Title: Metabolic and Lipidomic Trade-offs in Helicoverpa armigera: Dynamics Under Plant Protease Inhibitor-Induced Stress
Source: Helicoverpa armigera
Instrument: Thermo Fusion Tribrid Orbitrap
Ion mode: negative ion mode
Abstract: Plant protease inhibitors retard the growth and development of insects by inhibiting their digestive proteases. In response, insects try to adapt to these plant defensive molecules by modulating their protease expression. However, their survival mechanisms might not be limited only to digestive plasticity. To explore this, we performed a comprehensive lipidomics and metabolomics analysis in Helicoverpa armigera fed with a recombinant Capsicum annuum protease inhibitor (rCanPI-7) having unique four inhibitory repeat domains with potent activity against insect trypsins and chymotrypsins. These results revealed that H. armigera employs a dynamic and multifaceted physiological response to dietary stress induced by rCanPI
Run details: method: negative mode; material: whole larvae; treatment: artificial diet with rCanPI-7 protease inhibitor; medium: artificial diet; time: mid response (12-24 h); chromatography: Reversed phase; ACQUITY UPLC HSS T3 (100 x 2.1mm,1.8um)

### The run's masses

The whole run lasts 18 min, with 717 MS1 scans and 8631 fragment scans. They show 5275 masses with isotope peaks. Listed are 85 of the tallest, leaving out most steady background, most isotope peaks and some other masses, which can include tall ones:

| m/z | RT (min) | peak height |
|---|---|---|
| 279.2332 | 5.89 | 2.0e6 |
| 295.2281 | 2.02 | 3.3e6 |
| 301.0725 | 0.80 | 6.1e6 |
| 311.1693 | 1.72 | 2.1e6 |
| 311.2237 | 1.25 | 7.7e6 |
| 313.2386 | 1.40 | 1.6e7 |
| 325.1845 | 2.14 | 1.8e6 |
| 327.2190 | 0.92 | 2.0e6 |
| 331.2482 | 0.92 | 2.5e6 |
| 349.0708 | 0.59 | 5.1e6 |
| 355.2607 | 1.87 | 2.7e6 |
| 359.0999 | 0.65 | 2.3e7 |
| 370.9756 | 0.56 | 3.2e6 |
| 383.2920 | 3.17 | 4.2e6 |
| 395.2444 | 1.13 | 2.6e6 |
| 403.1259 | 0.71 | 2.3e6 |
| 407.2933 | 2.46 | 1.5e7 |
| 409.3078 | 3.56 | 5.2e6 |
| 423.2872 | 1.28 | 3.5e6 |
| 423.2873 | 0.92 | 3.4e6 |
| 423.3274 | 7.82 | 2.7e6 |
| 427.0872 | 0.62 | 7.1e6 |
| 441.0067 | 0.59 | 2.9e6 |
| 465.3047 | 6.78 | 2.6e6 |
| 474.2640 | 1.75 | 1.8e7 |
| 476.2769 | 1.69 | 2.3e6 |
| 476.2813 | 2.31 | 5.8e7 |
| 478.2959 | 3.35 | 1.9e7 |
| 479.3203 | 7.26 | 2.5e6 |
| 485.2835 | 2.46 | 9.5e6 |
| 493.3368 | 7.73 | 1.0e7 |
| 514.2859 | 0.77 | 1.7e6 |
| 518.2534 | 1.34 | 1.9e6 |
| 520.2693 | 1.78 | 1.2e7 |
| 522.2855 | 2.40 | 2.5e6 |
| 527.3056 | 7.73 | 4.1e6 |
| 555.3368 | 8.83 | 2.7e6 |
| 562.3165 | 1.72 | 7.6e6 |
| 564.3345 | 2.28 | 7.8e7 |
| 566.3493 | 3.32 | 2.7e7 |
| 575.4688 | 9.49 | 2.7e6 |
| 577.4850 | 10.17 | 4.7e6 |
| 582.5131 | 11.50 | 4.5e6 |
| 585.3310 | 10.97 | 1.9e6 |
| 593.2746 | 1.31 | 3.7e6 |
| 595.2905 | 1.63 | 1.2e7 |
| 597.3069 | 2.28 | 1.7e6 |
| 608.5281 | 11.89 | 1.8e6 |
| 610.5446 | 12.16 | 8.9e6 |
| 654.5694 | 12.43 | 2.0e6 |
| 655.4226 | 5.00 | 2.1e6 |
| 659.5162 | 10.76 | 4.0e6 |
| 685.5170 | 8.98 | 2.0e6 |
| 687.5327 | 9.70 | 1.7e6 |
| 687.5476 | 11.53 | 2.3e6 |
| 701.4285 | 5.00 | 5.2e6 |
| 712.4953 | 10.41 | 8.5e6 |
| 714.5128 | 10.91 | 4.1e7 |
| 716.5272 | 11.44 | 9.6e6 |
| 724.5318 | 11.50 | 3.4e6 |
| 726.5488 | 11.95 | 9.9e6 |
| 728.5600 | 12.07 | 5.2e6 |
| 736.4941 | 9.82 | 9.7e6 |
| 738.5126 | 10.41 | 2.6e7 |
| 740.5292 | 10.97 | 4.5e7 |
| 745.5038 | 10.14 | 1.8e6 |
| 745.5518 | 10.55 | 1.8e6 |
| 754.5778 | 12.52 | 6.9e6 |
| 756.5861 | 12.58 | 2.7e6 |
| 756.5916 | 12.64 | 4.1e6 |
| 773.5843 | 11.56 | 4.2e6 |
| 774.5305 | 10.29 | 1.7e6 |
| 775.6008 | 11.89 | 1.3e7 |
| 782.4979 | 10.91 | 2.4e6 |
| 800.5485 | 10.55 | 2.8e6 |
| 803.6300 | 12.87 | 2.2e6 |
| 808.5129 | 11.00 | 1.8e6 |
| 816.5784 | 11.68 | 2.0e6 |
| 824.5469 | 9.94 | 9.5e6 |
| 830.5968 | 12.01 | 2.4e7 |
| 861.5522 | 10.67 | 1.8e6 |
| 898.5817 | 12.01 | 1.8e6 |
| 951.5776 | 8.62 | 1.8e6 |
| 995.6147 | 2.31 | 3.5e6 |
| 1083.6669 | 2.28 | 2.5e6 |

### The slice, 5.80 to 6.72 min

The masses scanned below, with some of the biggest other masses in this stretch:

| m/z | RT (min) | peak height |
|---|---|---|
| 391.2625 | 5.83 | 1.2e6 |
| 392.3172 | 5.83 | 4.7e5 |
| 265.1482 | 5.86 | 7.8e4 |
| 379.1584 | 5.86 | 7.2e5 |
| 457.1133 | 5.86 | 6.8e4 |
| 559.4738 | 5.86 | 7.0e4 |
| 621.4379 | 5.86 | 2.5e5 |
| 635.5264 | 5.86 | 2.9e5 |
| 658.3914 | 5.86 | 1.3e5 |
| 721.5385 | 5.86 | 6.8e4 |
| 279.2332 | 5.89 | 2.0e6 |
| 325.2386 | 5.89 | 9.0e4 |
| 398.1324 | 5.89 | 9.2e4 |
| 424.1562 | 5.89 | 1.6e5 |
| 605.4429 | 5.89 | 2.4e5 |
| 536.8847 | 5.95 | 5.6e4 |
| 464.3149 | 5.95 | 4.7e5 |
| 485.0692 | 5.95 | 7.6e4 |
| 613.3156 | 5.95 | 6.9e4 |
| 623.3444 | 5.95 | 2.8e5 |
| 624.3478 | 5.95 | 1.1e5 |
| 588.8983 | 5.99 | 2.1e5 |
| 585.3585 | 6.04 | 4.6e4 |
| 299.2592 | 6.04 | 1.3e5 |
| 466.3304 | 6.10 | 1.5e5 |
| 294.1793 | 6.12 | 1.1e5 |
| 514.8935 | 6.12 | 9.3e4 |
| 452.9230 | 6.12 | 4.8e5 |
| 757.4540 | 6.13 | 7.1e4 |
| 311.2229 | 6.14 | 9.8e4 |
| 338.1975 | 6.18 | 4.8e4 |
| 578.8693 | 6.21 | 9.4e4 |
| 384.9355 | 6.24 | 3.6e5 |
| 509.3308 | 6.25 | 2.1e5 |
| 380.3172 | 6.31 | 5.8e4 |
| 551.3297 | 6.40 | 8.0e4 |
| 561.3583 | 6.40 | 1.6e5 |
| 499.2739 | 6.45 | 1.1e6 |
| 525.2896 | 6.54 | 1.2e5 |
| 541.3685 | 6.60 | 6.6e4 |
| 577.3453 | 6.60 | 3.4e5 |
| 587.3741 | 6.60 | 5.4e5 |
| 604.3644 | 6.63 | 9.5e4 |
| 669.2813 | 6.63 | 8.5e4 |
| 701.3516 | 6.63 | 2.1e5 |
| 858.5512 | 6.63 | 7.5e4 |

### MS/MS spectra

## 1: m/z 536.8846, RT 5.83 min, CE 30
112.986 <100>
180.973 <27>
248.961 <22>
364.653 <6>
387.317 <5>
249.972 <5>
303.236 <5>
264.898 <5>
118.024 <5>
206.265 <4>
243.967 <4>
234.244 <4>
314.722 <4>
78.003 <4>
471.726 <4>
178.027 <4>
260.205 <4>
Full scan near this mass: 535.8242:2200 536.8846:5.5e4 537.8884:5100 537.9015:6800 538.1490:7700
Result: Reads as inorganic or metal-containing ion. Estimated probability 0.80.

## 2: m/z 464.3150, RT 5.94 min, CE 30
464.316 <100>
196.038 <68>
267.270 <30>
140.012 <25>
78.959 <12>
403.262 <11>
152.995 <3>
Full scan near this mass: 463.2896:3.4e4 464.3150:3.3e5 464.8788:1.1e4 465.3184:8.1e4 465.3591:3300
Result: Ion formula C23H47NO6P-; adduct and structure open. Estimated probability 1.00. Class: Glycerophospholipids.
Peak formulas, by exact mass: 464.316: C23H47NO6P- (precursor) | 403.262: C21H40O5P- loss of C2H7NO | 267.270: C18H35O- loss of C5H12NO5P | 196.038: C5H11NO5P- | 152.995: C3H6O5P- | 140.012: C2H7NO4P- | 78.959: O3P-

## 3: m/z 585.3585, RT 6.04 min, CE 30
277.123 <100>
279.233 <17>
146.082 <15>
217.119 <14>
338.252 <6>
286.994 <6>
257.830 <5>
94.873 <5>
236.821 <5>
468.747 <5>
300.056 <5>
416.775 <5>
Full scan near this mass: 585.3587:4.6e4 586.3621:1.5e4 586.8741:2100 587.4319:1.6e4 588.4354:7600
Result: Ion formula probably C30H53N2O7S-. Estimated probability 0.63.
Peak formulas, by exact mass: 338.252: C20H36NOS- | 300.056: C12H14NO6S- | 279.233: C18H31O2- | 217.119: C9H17N2O4- | 146.082: C6H12NO3-

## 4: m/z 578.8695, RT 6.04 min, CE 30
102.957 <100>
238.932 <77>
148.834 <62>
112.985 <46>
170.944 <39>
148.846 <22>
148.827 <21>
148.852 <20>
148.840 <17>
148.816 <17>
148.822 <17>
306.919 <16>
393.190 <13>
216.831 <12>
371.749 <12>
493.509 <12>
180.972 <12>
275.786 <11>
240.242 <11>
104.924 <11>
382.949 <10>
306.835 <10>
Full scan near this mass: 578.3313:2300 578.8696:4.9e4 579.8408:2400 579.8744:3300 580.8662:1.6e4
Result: Reads as inorganic or metal-containing ion. Estimated probability 0.80.

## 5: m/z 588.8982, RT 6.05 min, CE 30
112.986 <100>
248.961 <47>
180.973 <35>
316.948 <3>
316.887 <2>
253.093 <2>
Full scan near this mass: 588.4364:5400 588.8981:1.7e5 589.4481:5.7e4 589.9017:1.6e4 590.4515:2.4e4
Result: Reads as inorganic or metal-containing ion. Estimated probability 0.80.

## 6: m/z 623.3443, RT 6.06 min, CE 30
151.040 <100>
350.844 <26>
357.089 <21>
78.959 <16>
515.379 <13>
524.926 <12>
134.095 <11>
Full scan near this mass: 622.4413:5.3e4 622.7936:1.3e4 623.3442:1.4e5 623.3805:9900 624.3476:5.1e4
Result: Ion formula probably C33H51O11-. This scan alone may not settle the call. Estimated probability 0.76.
Peak formulas, by exact mass: 151.040: C8H7O3-

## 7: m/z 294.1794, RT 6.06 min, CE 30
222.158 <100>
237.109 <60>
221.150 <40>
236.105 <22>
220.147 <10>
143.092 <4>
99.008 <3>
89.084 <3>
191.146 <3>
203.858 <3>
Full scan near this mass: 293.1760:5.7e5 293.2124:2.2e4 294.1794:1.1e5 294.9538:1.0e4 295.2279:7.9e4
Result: Ion formula C17H25O4-; adduct and structure open. What was isolated is the M+1 isotope of that ion.

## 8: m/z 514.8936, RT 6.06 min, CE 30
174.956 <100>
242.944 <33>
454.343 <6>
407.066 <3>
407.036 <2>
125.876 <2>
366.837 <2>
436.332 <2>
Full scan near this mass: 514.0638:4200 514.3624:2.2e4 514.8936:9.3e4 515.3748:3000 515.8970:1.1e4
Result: Reads as inorganic or metal-containing ion. Estimated probability 0.80.

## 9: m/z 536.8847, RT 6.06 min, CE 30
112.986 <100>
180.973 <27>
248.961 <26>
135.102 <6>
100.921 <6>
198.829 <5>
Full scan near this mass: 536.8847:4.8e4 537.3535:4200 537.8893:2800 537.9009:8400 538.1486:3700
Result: Reads as inorganic or metal-containing ion. Estimated probability 0.80.

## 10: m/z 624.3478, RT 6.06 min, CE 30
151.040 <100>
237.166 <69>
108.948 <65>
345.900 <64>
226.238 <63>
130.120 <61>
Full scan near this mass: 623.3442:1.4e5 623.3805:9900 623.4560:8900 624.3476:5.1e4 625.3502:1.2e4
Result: Ion formula probably C33H51O11-. What was isolated is the M+1 isotope of that ion.

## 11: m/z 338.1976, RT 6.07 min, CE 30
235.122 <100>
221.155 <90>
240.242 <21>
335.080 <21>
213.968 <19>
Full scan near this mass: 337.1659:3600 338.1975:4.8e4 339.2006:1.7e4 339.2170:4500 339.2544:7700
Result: Ion formula probably C18H28NO5-. This scan alone may not settle the call. Estimated probability 0.73.
Peak formulas, by exact mass: 235.122: C13H17NO3-• | 221.155: C14H21O2- loss of C4H7NO3

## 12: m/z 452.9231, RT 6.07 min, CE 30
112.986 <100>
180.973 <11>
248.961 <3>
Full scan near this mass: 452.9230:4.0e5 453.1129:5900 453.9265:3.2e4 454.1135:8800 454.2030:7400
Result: Reads as inorganic or metal-containing ion. Estimated probability 0.80.

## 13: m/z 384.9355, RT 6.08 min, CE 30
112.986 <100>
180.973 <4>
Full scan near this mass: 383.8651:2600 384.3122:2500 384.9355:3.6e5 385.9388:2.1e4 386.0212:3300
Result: Reads as salt cluster ion (C6O6F9Na2-). Estimated probability 0.96.

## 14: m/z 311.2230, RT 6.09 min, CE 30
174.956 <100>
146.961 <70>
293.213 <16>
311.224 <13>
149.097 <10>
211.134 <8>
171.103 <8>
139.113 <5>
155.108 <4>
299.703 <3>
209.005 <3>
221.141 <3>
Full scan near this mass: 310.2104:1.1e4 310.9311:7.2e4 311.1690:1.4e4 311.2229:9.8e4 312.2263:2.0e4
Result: Ion formula probably C18H31O4-. Some main peaks are unassigned, so the spectrum may be mixed. The spectrum may be mixed.

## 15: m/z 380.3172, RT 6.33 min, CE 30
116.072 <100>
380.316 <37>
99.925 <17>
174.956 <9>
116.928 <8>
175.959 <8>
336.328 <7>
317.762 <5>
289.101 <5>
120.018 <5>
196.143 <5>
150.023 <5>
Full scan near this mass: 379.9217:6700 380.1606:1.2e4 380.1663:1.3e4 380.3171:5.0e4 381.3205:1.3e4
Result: C23H42NO3-; most likely C23H43NO3 as [M-H]-. No structure assigned. Estimated probability 0.97. Class: Carboxylic acids and derivatives.
Peak formulas, by exact mass: 380.316: C23H42NO3- (precursor) | 336.328: C22H42NO- loss of CO2 | 116.072: C5H10NO2-

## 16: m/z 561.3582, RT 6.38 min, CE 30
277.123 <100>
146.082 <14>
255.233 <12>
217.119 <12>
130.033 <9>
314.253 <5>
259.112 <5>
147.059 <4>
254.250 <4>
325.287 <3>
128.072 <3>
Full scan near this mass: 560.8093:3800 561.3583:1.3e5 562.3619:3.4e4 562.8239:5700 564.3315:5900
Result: Ion formula C28H53N2O7S-; adduct and structure open. Estimated probability 0.91.
Peak formulas, by exact mass: 314.253: C18H36NOS- | 255.233: C16H31O2- | 217.119: C9H17N2O4- | 147.059: C5H11N2OS- | 146.082: C6H12NO3- | 130.033: C5H8NOS-

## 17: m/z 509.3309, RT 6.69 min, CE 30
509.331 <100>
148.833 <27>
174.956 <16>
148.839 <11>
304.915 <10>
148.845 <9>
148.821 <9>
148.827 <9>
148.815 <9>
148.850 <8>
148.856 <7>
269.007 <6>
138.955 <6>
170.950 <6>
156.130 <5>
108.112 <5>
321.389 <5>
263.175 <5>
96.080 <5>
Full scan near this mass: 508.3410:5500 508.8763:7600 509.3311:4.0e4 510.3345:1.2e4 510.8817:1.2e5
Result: Ion formula probably C29H49O5S-. Another ion of the same compound would help confirm this.

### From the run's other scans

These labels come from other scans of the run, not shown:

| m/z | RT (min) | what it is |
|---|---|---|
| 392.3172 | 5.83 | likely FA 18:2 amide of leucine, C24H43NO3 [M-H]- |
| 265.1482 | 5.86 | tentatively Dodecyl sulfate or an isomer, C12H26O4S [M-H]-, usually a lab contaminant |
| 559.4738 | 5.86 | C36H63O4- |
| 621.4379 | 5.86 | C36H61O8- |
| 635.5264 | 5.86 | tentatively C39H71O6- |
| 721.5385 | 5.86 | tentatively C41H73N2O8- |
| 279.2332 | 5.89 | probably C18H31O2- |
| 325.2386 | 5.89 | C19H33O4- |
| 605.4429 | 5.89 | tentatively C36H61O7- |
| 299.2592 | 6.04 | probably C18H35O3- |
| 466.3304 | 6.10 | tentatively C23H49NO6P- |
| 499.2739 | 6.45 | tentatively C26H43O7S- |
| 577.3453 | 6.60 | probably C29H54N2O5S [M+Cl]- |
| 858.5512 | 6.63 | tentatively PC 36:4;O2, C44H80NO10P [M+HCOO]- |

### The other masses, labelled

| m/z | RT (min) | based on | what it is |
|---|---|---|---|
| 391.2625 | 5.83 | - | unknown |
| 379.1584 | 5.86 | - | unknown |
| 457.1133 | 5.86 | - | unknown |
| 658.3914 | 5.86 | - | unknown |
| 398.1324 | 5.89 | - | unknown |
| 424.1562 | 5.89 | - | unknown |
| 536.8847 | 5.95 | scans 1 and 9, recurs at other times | probably an inorganic or metal-containing ion (perhaps background, or a peak's tail) |
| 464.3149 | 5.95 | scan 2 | C23H47NO6P- |
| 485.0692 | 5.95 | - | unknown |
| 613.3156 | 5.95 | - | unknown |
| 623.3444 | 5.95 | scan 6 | tentatively C33H51O11- |
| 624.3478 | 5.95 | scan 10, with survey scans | probably an isotope peak of 623.3444 |
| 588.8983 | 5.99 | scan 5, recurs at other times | probably an inorganic or metal-containing ion (perhaps background, or a peak's tail) |
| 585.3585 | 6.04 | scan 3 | tentatively C30H53N2O7S- |
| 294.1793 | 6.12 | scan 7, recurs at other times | perhaps an isotope peak of C17H25O4- (perhaps background, or a peak's tail) |
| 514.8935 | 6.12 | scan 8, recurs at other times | probably an inorganic or metal-containing ion (perhaps background, or a peak's tail) |
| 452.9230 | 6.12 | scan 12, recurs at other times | probably an inorganic or metal-containing ion (perhaps background, or a peak's tail) |
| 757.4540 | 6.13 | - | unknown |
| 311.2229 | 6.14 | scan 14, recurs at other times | tentatively C18H31O4- (the spectrum may be mixed) (perhaps background, or a peak's tail) |
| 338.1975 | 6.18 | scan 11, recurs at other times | tentatively C18H28NO5- (perhaps background, or a peak's tail) |
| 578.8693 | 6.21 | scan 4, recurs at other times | probably an inorganic or metal-containing ion (perhaps background, or a peak's tail) |
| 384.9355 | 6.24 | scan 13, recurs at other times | probably a salt cluster ion (perhaps background, or a peak's tail) |
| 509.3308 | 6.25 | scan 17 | tentatively C29H49O5S- |
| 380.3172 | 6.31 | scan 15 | probably C23H43NO3 [M-H]- |
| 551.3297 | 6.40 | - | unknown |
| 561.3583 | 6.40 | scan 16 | C28H53N2O7S- |
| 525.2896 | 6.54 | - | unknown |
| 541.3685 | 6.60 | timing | probably [M-H]- of the molecule that gives 577.3453 (C29H54N2O5S) |
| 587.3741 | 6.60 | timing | probably [M+HCOO]- of the molecule that gives 577.3453 (C29H54N2O5S) |
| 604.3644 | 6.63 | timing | probably [M+NO3]- of the molecule that gives 577.3453 (C29H54N2O5S) |
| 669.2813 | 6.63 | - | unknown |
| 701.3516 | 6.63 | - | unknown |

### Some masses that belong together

- At 6.60 min, 4 masses probably come from one molecule, C29H54N2O5S: 577.3453 [M+Cl]-, 541.3685 [M-H]-, 587.3741 [M+HCOO]- and 604.3644 [M+NO3]-.